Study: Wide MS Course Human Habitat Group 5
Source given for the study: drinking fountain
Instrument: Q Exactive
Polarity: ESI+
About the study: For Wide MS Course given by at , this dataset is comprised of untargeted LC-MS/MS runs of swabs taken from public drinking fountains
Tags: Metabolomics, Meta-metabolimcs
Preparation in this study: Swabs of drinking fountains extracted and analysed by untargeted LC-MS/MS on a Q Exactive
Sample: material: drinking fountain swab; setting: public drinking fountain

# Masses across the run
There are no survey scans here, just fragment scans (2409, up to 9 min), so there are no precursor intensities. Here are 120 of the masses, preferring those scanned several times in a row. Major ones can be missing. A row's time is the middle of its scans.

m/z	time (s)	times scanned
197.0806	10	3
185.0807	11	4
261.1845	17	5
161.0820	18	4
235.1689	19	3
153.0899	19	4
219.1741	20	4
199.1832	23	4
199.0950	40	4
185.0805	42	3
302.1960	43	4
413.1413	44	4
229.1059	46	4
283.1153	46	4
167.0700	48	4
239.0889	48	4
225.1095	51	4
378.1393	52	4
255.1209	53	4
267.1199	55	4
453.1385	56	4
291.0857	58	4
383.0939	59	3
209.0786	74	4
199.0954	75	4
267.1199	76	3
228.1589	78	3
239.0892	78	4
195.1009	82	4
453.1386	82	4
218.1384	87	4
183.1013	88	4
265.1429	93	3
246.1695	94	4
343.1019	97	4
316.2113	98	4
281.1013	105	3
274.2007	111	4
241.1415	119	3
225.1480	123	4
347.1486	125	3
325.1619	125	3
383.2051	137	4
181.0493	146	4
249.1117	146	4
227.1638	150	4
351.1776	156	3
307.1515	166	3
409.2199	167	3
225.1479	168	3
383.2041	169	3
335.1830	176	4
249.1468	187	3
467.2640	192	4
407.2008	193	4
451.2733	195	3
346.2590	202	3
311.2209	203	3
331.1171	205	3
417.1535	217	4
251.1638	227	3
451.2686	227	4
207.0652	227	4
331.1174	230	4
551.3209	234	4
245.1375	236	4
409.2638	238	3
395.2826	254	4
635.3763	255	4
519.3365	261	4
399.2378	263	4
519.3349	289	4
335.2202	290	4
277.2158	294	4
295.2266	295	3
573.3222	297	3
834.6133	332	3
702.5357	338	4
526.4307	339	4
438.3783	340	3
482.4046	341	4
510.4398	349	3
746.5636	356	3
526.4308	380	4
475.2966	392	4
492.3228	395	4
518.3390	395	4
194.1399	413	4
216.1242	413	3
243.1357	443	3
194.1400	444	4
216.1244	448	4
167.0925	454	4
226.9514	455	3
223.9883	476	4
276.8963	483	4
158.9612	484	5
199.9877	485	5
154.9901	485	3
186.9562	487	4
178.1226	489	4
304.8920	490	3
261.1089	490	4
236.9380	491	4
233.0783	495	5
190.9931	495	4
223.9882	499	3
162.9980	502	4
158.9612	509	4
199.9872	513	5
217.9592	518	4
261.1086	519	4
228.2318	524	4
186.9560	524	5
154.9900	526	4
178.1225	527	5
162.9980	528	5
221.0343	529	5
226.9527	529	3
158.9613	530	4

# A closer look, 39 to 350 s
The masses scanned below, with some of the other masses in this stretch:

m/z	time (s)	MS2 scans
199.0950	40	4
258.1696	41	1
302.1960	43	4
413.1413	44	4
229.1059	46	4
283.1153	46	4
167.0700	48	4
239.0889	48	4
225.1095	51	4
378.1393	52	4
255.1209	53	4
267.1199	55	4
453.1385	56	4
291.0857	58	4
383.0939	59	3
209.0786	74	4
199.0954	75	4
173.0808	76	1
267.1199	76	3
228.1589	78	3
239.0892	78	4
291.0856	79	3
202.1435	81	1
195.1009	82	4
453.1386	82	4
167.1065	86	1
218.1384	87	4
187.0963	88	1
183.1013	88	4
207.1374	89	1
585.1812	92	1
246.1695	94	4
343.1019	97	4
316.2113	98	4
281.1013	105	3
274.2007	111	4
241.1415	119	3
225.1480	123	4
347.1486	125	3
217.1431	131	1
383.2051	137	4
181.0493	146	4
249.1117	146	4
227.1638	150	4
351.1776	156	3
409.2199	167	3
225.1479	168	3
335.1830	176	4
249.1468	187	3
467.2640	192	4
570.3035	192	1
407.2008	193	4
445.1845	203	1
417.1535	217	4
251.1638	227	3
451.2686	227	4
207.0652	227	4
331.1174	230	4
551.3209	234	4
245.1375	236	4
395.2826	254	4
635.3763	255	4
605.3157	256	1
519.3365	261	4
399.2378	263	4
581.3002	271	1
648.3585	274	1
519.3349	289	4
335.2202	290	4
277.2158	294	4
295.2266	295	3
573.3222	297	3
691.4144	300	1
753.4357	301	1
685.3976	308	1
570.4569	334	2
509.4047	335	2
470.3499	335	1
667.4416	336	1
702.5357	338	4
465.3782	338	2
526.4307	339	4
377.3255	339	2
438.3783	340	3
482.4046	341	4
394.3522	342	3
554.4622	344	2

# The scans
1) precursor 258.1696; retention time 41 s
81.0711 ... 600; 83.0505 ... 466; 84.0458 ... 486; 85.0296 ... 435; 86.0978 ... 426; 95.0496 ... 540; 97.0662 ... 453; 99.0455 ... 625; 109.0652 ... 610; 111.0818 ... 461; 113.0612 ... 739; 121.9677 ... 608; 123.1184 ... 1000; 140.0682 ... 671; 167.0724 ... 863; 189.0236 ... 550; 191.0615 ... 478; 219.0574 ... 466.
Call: By mass alone: 109.0652 C7H9O+, 95.0496 C6H7O+. No formula scored well. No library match.

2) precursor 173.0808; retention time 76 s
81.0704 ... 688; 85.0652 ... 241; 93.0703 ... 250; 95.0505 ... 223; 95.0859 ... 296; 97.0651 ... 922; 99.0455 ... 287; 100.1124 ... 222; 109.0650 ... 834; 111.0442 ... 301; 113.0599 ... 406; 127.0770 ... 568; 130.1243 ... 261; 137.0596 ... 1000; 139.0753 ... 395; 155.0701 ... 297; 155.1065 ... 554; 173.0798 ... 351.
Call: Ion formula C8H13O4+; adduct and structure open. (p = 1.00).
Peak assignments: 173.0798: precursor | 155.0701: C8H11O3+ (H2O lost) | 137.0596: C8H9O2+ (2 H2O lost) | 113.0599: C6H9O2+ (C2H4O2 lost) | 111.0442: C6H7O2+ (C2H6O2 lost) | 109.0650: C7H9O+ (CH2O2 + H2O lost) | 97.0651: C6H9O+ (C2H4O3 lost) | 95.0859: C7H11+ (CH2O4 lost) | 93.0703: C7H9+ (CH4O4 lost) | 85.0652: C5H9O+ (C3H4O3 lost) | 81.0704: C6H9+ (C2H4O4 lost)

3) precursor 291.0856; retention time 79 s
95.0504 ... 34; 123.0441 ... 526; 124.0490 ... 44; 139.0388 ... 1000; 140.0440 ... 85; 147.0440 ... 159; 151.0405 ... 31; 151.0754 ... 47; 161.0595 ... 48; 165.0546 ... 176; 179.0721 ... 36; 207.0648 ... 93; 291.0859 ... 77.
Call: C15H14O6, seen as [M+H]+. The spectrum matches epicatechin, Oc1ccc(C2Oc3cc(O)cc(O)c3CC2O)cc1O (MSI level 2). The spectrum does not separate it from 3`,4,4`,5,7-Pentahydroxyflavan (Oc1cc(O)c2c(c1)OC(c1ccc(O)c(O)c1)CC2O).
Peak assignments: 291.0859: precursor | 207.0648: C11H11O4+ (C4H4O2 lost) | 165.0546: C9H9O3+ | 161.0595: C10H9O2+ | 147.0440: C9H7O2+ | 139.0388: C7H7O3+ | 123.0441: C7H7O2+

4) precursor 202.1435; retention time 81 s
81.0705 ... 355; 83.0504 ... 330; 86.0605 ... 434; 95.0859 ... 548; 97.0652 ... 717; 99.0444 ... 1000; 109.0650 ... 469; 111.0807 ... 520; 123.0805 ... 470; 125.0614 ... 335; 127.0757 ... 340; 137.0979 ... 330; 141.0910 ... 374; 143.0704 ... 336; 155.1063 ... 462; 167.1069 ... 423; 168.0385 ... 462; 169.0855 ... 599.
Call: Best ion formula, uncertain: C10H20NO3+. (p = 0.81).
Peak assignments: 167.1069: C10H15O2+ (H2O + NH3 lost) | 155.1063: C9H15O2+ (CH5NO lost) | 143.0704: C7H11O3+ (C3H9N lost) | 141.0910: C8H13O2+ (C2H7NO lost) | 127.0757: C7H11O2+ (C3H9NO lost) | 111.0807: C7H11O+ (C3H9NO2 lost) | 109.0650: C7H9O+ | 99.0444: C5H7O2+ | 97.0652: C6H9O+ | 95.0859: C7H11+ | 81.0705: C6H9+

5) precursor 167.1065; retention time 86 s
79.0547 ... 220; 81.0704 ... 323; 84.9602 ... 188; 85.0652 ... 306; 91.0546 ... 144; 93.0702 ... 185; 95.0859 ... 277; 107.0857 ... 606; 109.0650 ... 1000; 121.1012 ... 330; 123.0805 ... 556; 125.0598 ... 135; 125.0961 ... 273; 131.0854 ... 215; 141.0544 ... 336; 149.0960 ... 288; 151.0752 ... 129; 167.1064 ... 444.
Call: Ion formula C10H15O2+; adduct and structure open. (p = 1.00).
Peak assignments: 167.1064: precursor | 151.0752: C9H11O2+ (CH4 lost) | 131.0854: C10H11+ (2 H2O lost) | 125.0598: C7H9O2+ (C3H6 lost) | 109.0650: C7H9O+ (C3H6O lost) | 107.0857: C8H11+ (C2H4O2 lost) | 95.0859: C7H11+ (C3H4O2 lost) | 93.0702: C7H9+ (C3H6O2 lost) | 91.0546: C7H7+ (C3H8O2 lost) | 85.0652: C5H9O+ (C5H6O lost) | 81.0704: C6H9+ (C4H6O2 lost) | 79.0547: C6H7+ (C4H8O2 lost)

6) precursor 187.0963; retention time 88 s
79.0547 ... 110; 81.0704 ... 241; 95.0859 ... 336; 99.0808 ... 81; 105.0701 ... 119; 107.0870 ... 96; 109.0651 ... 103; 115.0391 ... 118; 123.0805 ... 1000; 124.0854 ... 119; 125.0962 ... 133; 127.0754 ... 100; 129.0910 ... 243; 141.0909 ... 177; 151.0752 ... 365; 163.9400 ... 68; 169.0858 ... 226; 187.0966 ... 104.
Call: Ion formula C9H15O4+; adduct and structure open. (p = 1.00).
Peak assignments: 187.0966: precursor | 169.0858: C9H13O3+ (H2O lost) | 151.0752: C9H11O2+ (2 H2O lost) | 141.0909: C8H13O2+ (CH2O2 lost) | 129.0910: C7H13O2+ (C2H2O2 lost) | 127.0754: C7H11O2+ (C2H4O2 lost) | 115.0391: C5H7O3+ (C4H8O lost) | 109.0651: C7H9O+ (C2H6O3 lost) | 105.0701: C8H9+ | 99.0808: C6H11O+ (C3H4O3 lost) | 95.0859: C7H11+ (C2H4O4 lost) | 81.0704: C6H9+ | 79.0547: C6H7+

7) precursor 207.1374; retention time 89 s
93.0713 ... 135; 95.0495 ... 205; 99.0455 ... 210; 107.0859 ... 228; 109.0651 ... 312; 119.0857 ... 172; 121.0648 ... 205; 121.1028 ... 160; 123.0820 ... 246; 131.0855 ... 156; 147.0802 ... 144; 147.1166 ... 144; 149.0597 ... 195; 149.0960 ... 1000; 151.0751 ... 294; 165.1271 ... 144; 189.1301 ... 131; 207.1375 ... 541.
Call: C13H19O2+; most likely C13H18O2 as [M+H]+. No structure assigned. (p = 0.95).
Peak assignments: 207.1375: precursor | 165.1271: C11H17O+ (C2H2O lost) | 151.0751: C9H11O2+ (C4H8 lost) | 149.0597: C9H9O2+ (C4H10 lost) | 147.1166: C11H15+ (C2H4O2 lost) | 147.0802: C10H11O+ (C3H8O lost) | 131.0855: C10H11+ (C3H8O2 lost) | 121.0648: C8H9O+ (C5H10O lost) | 119.0857: C9H11+ (C4H8O2 lost) | 109.0651: C7H9O+ (C6H10O lost) | 107.0859: C8H11+ | 95.0495: C6H7O+

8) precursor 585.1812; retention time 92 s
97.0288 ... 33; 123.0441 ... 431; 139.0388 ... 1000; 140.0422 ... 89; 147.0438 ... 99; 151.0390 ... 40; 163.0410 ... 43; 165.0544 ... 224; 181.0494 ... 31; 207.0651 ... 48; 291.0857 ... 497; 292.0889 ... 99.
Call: Ion formula C26H33O15+; adduct and structure open. (p = 1.00). Class: Flavonoids.
Peak assignments: 291.0857: C15H15O6+ | 207.0651: C11H11O4+ | 165.0544: C9H9O3+ | 151.0390: C8H7O3+ | 147.0438: C9H7O2+ | 139.0388: C7H7O3+ | 123.0441: C7H7O2+

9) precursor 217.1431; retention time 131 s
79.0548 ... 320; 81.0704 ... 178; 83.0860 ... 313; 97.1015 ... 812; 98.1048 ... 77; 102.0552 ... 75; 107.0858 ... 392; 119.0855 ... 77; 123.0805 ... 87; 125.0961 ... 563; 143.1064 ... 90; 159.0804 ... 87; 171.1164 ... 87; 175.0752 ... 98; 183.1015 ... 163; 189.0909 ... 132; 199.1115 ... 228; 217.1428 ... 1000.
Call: Tentatively the lipid MG 8:1 (C11H20O4, [M+H]+). (p = 0.50).
Peak assignments: 217.1428: precursor | 183.1015: C10H15O3+ | 143.1064: C8H15O2+ (C3H6O2 lost) | 119.0855: C9H11+ | 107.0858: C8H11+ | 97.1015: C7H13+ | 83.0860: C6H11+ | 81.0704: C6H9+ | 79.0548: C6H7+

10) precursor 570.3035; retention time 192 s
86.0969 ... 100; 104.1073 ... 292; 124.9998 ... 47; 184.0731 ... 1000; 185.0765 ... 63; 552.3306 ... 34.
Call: By mass alone: 104.1073 C5H14NO+, 86.0969 C5H12N+. Often a marker: 104.1073 (choline); isomers are possible. Tentative formulas, best first: C30H45NNaO8+ 0.11. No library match.

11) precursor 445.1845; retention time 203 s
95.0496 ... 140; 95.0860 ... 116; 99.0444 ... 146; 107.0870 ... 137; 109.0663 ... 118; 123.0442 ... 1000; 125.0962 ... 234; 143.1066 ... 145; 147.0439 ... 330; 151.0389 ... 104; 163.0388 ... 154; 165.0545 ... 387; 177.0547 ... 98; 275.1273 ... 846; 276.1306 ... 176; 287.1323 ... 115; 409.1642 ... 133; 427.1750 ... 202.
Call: Mass differences fit H2O to 427.1750, 2 H2O to 409.1642. By mass alone: 123.0442 C7H7O2+, 99.0444 C5H7O2+, 95.0860 C7H11+, 95.0496 C6H7O+. No formula scored well. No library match.

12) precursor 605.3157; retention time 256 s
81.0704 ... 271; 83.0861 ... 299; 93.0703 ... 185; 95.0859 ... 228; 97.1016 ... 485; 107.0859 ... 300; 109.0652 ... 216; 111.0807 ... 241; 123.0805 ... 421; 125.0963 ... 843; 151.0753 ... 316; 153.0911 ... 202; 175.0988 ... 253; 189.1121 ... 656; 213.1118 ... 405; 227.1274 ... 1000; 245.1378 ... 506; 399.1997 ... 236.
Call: Tentative formulas, best first: C29H49O13+ 0.77. If C29H49O13+: fragments: 399.1997 C20H31O8+, 245.1378 C12H21O5+, 227.1274 C12H19O4+, 213.1118 C11H17O4+, 189.1121 C9H17O4+, 151.0753 C9H11O2+, 111.0807 C7H11O+, 109.0652 C7H9O+, 107.0859 C8H11+, 97.1016 C7H13+, 95.0859 C7H11+, 93.0703 C7H9+, 83.0861 C6H11+, 81.0704 C6H9+. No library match.

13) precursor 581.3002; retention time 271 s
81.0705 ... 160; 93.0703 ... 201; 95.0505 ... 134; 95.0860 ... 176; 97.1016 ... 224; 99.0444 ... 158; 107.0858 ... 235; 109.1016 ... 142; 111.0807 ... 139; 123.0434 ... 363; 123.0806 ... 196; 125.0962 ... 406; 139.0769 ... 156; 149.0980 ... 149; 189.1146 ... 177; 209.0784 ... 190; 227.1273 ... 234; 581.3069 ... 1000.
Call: By mass alone: 111.0807 C7H11O+, 109.1016 C8H13+, 107.0858 C8H11+, 99.0444 C5H7O2+, 97.1016 C7H13+, 95.0860 C7H11+, 93.0703 C7H9+, 81.0705 C6H9+. No formula scored well. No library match.

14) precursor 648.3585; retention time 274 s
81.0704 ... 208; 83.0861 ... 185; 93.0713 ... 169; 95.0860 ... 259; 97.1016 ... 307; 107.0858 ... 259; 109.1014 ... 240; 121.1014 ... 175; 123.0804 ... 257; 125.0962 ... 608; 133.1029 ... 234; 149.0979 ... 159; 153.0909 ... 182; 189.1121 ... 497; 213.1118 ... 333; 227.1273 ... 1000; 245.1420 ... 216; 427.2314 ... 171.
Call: Best ion formula, uncertain: C31H54NO13+. This ion alone may not settle the call. (p = 0.63).
Peak assignments: 427.2314: C22H35O8+ | 245.1420: C15H19NO2+• | 227.1273: C12H19O4+ | 213.1118: C11H17O4+ | 189.1121: C9H17O4+ | 109.1014: C8H13+ | 107.0858: C8H11+ | 97.1016: C7H13+ | 95.0860: C7H11+ | 83.0861: C6H11+ | 81.0704: C6H9+

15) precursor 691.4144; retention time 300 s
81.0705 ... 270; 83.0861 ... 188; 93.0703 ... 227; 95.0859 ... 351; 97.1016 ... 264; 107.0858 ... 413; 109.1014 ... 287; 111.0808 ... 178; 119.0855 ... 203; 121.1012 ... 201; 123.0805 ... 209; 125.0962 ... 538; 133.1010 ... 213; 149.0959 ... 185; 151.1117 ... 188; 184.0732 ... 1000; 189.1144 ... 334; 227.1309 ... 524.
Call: By mass alone: 151.1117 C10H15O+, 119.0855 C9H11+, 111.0808 C7H11O+, 109.1014 C8H13+, 107.0858 C8H11+, 97.1016 C7H13+, 95.0859 C7H11+, 93.0703 C7H9+, 83.0861 C6H11+, 81.0705 C6H9+. Tentative formulas, best first: C37H59N2O10+ 0.16. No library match.

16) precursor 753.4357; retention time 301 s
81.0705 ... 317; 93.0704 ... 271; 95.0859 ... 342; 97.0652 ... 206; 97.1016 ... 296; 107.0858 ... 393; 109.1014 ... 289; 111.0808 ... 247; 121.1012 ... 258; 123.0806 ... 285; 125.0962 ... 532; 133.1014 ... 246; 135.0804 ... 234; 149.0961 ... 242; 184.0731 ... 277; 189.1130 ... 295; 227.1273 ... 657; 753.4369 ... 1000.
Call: By mass alone: 111.0808 C7H11O+, 109.1014 C8H13+, 107.0858 C8H11+, 97.1016 C7H13+, 97.0652 C6H9O+, 95.0859 C7H11+, 93.0704 C7H9+, 81.0705 C6H9+. Tentative formulas, best first: C47H61O8+ 0.36. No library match.

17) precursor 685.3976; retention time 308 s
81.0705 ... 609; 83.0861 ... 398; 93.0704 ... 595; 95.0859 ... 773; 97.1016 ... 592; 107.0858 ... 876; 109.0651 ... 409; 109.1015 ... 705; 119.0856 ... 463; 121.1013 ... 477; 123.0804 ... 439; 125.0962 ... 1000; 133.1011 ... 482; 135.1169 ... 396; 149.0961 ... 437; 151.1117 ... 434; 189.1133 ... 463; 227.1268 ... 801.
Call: By mass alone: 151.1117 C10H15O+, 135.1169 C10H15+, 119.0856 C9H11+, 109.1015 C8H13+, 109.0651 C7H9O+, 107.0858 C8H11+, 97.1016 C7H13+, 95.0859 C7H11+, 93.0704 C7H9+, 83.0861 C6H11+, 81.0705 C6H9+. Tentative formulas, best first: C32H61O15+ 0.22. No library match.

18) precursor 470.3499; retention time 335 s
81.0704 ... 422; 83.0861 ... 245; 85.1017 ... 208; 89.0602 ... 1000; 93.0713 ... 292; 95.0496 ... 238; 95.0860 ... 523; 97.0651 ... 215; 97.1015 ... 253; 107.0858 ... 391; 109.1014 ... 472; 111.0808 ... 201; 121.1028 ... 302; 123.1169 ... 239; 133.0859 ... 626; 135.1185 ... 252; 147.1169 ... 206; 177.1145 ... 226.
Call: By mass alone: 147.1169 C11H15+, 123.1169 C9H15+, 111.0808 C7H11O+, 109.1014 C8H13+, 107.0858 C8H11+, 97.1015 C7H13+, 97.0651 C6H9O+, 95.0860 C7H11+, 95.0496 C6H7O+, 89.0602 C4H9O2+, 85.1017 C6H13+, 83.0861 C6H11+, 81.0704 C6H9+. Often a marker: 89.0602 (polyethylene glycol unit); isomers are possible. No formula scored well. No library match.

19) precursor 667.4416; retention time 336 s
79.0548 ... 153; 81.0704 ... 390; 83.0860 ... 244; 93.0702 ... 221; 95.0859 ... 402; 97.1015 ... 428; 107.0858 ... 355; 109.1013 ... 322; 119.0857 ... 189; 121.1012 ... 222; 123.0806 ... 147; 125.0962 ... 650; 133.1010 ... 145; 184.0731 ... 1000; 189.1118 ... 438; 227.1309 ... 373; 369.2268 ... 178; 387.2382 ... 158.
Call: By mass alone: 119.0857 C9H11+, 109.1013 C8H13+, 107.0858 C8H11+, 97.1015 C7H13+, 95.0859 C7H11+, 93.0702 C7H9+, 83.0860 C6H11+, 81.0704 C6H9+, 79.0548 C6H7+. No formula scored well. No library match.

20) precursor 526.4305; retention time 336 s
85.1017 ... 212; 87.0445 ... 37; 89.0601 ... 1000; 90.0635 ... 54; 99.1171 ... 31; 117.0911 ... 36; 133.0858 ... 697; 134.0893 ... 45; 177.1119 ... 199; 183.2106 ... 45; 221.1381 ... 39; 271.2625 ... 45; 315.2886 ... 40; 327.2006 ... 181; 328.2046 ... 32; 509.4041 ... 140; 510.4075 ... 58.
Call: C27H60NO8+; most likely C27H56O8 as [M+NH4]+. No structure assigned. (p = 0.96).
Possible structures for C27H56O8 [M+NH4]+ (probability): CCCCCCCCCCCCCOCCOCCOCCOCCOCCOCCOCCO, p=0.19 | CCCCCCCCCCCC(C)OCCOCCOCCOCCOCCOCCOCCO (in silico), p=0.10 | other, p=0.71
Peak assignments: 509.4041: C27H57O8+ (NH3 lost) | 327.2006: C14H31O8+ | 271.2625: C17H35O2+ | 183.2106: C13H27+ | 85.1017: C6H13+

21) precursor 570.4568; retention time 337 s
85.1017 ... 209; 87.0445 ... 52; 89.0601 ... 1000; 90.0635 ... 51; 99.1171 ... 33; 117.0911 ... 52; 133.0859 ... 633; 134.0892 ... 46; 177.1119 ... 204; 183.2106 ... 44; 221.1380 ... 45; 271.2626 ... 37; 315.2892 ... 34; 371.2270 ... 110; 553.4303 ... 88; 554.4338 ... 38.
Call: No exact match. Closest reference: Polidocanol, CCCCCCCCCCCCOCCOCCOCCOCCOCCOCCOCCOCCOCCO ([M+NH4]+ 600.4681), shifted by -30.0106 (-CH2O). Ion C29H64NO9+, neutral C29H60O9. The link is tentative.
Peak assignments: 553.4303: C29H61O9+ (NH3 lost) | 371.2270: C16H35O9+ | 271.2626: C17H35O2+ | 221.1380: C10H21O5+ | 183.2106: C13H27+ | 177.1119: C8H17O4+ | 117.0911: C6H13O2+ | 99.1171: C7H15+ | 89.0601: C4H9O2+ | 87.0445: C4H7O2+ | 85.1017: C6H13+

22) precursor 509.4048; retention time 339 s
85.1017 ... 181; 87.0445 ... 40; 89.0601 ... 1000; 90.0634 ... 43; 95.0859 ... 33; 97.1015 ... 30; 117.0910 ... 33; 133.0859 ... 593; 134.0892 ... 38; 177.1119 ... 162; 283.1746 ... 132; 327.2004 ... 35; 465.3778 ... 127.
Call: Elutes with scan 20, and the two masses fit one molecule, C27H56O8, as [M+NH4]+ there and [M+H]+ here. So this ion is probably C27H57O8+.
Possible structures for C27H56O8 [M+H]+ (probability): CCCCCCCCCCCCCOCCOCCOCCOCCOCCOCCOCCO, p=0.13 | CC(C)CCCCCCCCCCOCCOCCOCCOCCOCCOCCOCCO, p=0.09 | other, p=0.78
Peak assignments: 465.3778: C25H53O7+ (C2H4O lost) | 283.1746: C12H27O7+ | 85.1017: C6H13+

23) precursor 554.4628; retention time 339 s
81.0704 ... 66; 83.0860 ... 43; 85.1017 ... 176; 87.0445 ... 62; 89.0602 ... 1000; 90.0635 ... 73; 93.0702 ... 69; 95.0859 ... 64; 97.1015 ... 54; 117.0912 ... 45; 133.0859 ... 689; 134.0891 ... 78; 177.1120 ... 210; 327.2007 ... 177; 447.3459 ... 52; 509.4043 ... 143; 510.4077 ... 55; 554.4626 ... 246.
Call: C29H64NO8+; most likely C29H60O8 as [M+NH4]+. No structure assigned. (p = 0.95).
Possible structures for C29H60O8 [M+NH4]+ (probability): CCCCCCCCCCCCCCCOCCOCCOCCOCCOCCOCCOCCO, p=0.48 | other, p=0.52
Peak assignments: 554.4626: precursor | 509.4043: C27H57O8+ (C2H7N lost) | 327.2007: C14H31O8+ | 117.0912: C6H13O2+ | 97.1015: C7H13+ | 95.0859: C7H11+ | 93.0702: C7H9+ | 87.0445: C4H7O2+ | 85.1017: C6H13+ | 83.0860: C6H11+ | 81.0704: C6H9+

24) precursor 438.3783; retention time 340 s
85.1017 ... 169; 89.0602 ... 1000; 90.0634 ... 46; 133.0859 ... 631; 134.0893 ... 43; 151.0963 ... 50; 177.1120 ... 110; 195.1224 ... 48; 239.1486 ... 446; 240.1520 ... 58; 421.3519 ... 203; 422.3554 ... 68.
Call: C23H52NO6+; most likely C23H48O6 as [M+NH4]+. No structure assigned. (p = 0.99). Class: Organooxygen compounds.
Peak assignments: 421.3519: C23H49O6+ (NH3 lost) | 239.1486: C10H23O6+ | 195.1224: C8H19O5+ | 151.0963: C6H15O4+ | 85.1017: C6H13+

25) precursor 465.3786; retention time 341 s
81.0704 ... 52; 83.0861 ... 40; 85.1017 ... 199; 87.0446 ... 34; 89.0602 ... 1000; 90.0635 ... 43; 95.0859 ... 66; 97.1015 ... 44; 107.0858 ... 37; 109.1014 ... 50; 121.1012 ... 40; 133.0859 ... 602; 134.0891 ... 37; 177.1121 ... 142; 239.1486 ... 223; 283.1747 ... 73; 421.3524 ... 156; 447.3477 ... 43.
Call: C25H53O7+; most likely C25H52O7 as [M+H]+. No structure assigned. (p = 0.97). Class: Organooxygen compounds.
Peak assignments: 421.3524: C23H49O6+ (C2H4O lost) | 283.1747: C12H27O7+ | 239.1486: C10H23O6+ | 109.1014: C8H13+ | 97.1015: C7H13+ | 95.0859: C7H11+ | 85.1017: C6H13+ | 83.0861: C6H11+ | 81.0704: C6H9+

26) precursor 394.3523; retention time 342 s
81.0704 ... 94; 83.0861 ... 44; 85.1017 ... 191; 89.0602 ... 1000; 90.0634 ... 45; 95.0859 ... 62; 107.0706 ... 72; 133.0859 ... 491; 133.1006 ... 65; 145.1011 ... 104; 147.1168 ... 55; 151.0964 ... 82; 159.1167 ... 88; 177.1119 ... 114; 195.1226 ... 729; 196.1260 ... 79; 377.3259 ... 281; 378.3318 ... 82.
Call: C21H48NO5+; most likely C21H44O5 as [M+NH4]+. No structure assigned. (p = 0.94).
Peak assignments: 377.3259: C21H45O5+ (NH3 lost) | 195.1226: C8H19O5+ | 159.1167: C12H15+ | 151.0964: C6H15O4+ | 147.1168: C11H15+ | 145.1011: C11H13+ | 107.0706: C4H11O3+ | 95.0859: C7H11+ | 85.1017: C6H13+ | 83.0861: C6H11+ | 81.0704: C6H9+

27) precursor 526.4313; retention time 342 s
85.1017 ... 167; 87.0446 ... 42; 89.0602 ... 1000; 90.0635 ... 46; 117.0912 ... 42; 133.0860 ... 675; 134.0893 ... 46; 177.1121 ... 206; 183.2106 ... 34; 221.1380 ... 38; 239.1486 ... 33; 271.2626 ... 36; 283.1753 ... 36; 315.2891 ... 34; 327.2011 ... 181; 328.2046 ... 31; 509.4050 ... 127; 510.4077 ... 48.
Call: C27H60NO8+; most likely C27H56O8 as [M+NH4]+. No structure assigned. (p = 0.95). Class: Organooxygen compounds.
Possible structures for C27H56O8 [M+NH4]+ (probability): CCCCCCCCCCCCCOCCOCCOCCOCCOCCOCCOCCO, p=0.19 | CCCCCCCCCCCC(C)OCCOCCOCCOCCOCCOCCOCCO (in silico), p=0.10 | other, p=0.71
Peak assignments: 509.4050: C27H57O8+ (NH3 lost) | 327.2011: C14H31O8+ | 117.0912: C6H13O2+ | 87.0446: C4H7O2+ | 85.1017: C6H13+

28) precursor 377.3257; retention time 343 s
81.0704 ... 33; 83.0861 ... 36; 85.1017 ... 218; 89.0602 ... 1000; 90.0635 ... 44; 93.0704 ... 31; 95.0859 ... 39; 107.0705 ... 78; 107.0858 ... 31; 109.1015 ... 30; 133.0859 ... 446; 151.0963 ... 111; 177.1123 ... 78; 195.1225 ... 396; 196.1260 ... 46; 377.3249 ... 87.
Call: Comes out with scan 26, and the two masses fit one molecule, C21H44O5, as [M+NH4]+ there and [M+H]+ here. [M+H]+ of C21H44O5; a weak lead is 2-[2-[2-(2-tridecoxyethoxy)ethoxy]ethoxy]ethanol, CCCCCCCCCCCCCOCCOCCOCCOCCO or something close to it. (p = 0.61).
Peak assignments: 377.3249: precursor | 195.1225: C8H19O5+ | 151.0963: C6H15O4+ | 107.0705: C4H11O3+ | 85.1017: C6H13+

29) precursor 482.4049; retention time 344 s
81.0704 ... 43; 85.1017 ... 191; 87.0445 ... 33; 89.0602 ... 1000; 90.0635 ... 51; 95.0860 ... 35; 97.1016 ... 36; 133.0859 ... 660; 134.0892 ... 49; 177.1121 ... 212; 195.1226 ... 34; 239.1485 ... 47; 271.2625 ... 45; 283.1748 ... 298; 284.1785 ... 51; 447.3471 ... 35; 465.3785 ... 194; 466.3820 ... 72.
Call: Appears at about the same time as scan 25, and together they fit one molecule, C25H52O7, as [M+H]+ there and [M+NH4]+ here. So this ion is probably C25H56NO7+.
Peak assignments: 465.3785: C25H53O7+ (NH3 lost) | 283.1748: C12H27O7+ | 239.1485: C10H23O6+ | 85.1017: C6H13+ | 81.0704: C6H9+

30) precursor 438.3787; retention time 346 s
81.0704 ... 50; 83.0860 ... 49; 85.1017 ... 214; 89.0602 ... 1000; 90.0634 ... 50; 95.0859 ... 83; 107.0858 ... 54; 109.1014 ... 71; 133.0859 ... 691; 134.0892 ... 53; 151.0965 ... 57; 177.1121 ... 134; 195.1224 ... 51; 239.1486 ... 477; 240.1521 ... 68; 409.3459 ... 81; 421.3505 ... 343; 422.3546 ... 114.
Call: C23H52NO6+; most likely C23H48O6 as [M+NH4]+. No structure assigned. (p = 0.97). Class: Organooxygen compounds.
Peak assignments: 421.3505: C23H49O6+ (NH3 lost) | 239.1486: C10H23O6+ | 195.1224: C8H19O5+ | 151.0965: C6H15O4+ | 109.1014: C8H13+ | 107.0858: C8H11+ | 95.0859: C7H11+ | 85.1017: C6H13+ | 83.0860: C6H11+ | 81.0704: C6H9+

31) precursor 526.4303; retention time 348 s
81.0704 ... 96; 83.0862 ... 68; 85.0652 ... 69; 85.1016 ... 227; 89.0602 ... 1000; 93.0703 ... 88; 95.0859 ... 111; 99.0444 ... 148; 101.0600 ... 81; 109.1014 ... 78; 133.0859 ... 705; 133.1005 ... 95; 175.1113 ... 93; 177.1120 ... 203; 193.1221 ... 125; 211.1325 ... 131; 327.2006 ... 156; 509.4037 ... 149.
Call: C27H60NO8+; most likely C27H56O8 as [M+NH4]+. No structure assigned. (p = 0.91).
Peak assignments: 509.4037: C27H57O8+ (NH3 lost) | 327.2006: C14H31O8+ | 211.1325: C12H19O3+ | 193.1221: C12H17O2+ | 175.1113: C12H15O+ | 109.1014: C8H13+ | 101.0600: C5H9O2+ | 99.0444: C5H7O2+ | 95.0859: C7H11+ | 93.0703: C7H9+ | 85.1016: C6H13+ | 85.0652: C5H9O+ | 83.0862: C6H11+ | 81.0704: C6H9+

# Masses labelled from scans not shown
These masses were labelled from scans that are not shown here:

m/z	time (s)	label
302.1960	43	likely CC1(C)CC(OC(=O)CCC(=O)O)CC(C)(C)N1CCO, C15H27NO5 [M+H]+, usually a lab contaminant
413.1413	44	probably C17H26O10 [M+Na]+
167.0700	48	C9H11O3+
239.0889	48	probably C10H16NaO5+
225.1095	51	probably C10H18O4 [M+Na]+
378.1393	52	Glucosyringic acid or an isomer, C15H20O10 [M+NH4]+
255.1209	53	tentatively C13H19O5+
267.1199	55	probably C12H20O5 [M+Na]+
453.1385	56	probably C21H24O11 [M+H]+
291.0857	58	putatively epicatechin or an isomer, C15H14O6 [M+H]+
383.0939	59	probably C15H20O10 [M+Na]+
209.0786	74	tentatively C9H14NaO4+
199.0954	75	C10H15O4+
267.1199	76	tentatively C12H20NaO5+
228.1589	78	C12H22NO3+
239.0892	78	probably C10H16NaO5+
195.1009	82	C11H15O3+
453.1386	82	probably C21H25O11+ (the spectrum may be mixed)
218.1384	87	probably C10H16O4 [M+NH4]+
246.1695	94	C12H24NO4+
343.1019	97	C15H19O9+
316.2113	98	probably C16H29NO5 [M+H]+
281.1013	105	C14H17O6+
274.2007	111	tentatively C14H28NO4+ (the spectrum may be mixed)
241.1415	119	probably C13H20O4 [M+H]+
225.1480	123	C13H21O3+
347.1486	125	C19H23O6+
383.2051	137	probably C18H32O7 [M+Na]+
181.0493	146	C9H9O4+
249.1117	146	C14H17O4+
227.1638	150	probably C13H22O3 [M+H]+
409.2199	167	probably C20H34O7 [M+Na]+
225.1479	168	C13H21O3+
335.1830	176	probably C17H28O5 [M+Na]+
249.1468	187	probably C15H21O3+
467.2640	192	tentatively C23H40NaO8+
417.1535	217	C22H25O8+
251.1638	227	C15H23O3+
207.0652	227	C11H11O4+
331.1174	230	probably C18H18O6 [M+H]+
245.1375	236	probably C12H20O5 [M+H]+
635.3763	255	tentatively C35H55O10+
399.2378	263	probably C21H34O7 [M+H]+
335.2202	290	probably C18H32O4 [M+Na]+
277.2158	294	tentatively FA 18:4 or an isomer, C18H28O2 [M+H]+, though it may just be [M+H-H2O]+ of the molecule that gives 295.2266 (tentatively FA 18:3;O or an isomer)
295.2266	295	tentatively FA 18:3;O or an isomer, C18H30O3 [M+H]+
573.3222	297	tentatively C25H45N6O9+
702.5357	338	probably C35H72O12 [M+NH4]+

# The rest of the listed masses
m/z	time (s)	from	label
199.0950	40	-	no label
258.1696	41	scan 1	no label
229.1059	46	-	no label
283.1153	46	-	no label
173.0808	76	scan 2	C8H13O4+
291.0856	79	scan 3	putatively epicatechin or an isomer, C15H14O6 [M+H]+
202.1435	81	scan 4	tentatively C10H20NO3+
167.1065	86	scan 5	C10H15O2+
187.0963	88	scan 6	C9H15O4+
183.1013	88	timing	probably [M+H-H2O]+ of the molecule that gives 218.1384 (C10H16O4)
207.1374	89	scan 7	probably C13H18O2 [M+H]+
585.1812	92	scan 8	C26H33O15+
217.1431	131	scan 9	tentatively MG 8:1, C11H20O4 [M+H]+
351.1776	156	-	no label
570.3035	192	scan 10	no label
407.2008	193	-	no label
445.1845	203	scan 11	no label
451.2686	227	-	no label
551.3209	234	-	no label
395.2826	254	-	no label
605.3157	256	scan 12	no label
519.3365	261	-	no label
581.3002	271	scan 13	no label
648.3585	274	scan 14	tentatively C31H54NO13+
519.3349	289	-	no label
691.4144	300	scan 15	no label
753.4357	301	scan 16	no label
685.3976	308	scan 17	no label
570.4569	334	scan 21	probably C29H60O9 [M+NH4]+, in a PEG-type series, so probably a contaminant
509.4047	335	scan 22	probably C27H56O8 [M+H]+, in a PEG-type series, so probably a contaminant
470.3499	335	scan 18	no label
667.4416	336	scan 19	no label
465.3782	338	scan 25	probably C25H52O7 [M+H]+, in a PEG-type series, so probably a contaminant
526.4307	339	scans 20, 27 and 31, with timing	probably [M+NH4]+ of the molecule that gives 509.4047 (C27H56O8), in a PEG-type series, so probably a contaminant
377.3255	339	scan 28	tentatively 2-[2-[2-(2-tridecoxyethoxy)ethoxy]ethoxy]ethanol or an isomer, C21H44O5 [M+H]+, usually a lab contaminant
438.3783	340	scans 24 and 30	probably C23H48O6 [M+NH4]+, in a PEG-type series, so probably a contaminant
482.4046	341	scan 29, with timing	probably [M+NH4]+ of the molecule that gives 465.3782 (C25H52O7), in a PEG-type series, so probably a contaminant
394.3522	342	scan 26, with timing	probably [M+NH4]+ of the molecule that gives 377.3255 (C21H44O5), usually a lab contaminant
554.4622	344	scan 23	probably C29H60O8 [M+NH4]+

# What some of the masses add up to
- At 87 s, 2 masses probably come from one molecule, C10H16O4: 218.1384 [M+NH4]+ and 183.1013 [M+H-H2O]+.
- At 335 s, 2 masses probably come from one molecule, C27H56O8, in a PEG-type series, so probably a contaminant: 509.4047 [M+H]+ and 526.4307 [M+NH4]+.
- At 338 s, 2 masses probably come from one molecule, C25H52O7, in a PEG-type series, so probably a contaminant: 465.3782 [M+H]+ and 482.4046 [M+NH4]+.
- At 339 s, 2 masses probably come from one molecule, tentatively 2-[2-[2-(2-tridecoxyethoxy)ethoxy]ethoxy]ethanol or an isomer (C21H44O5), usually a lab contaminant: 377.3255 [M+H]+ and 394.3522 [M+NH4]+.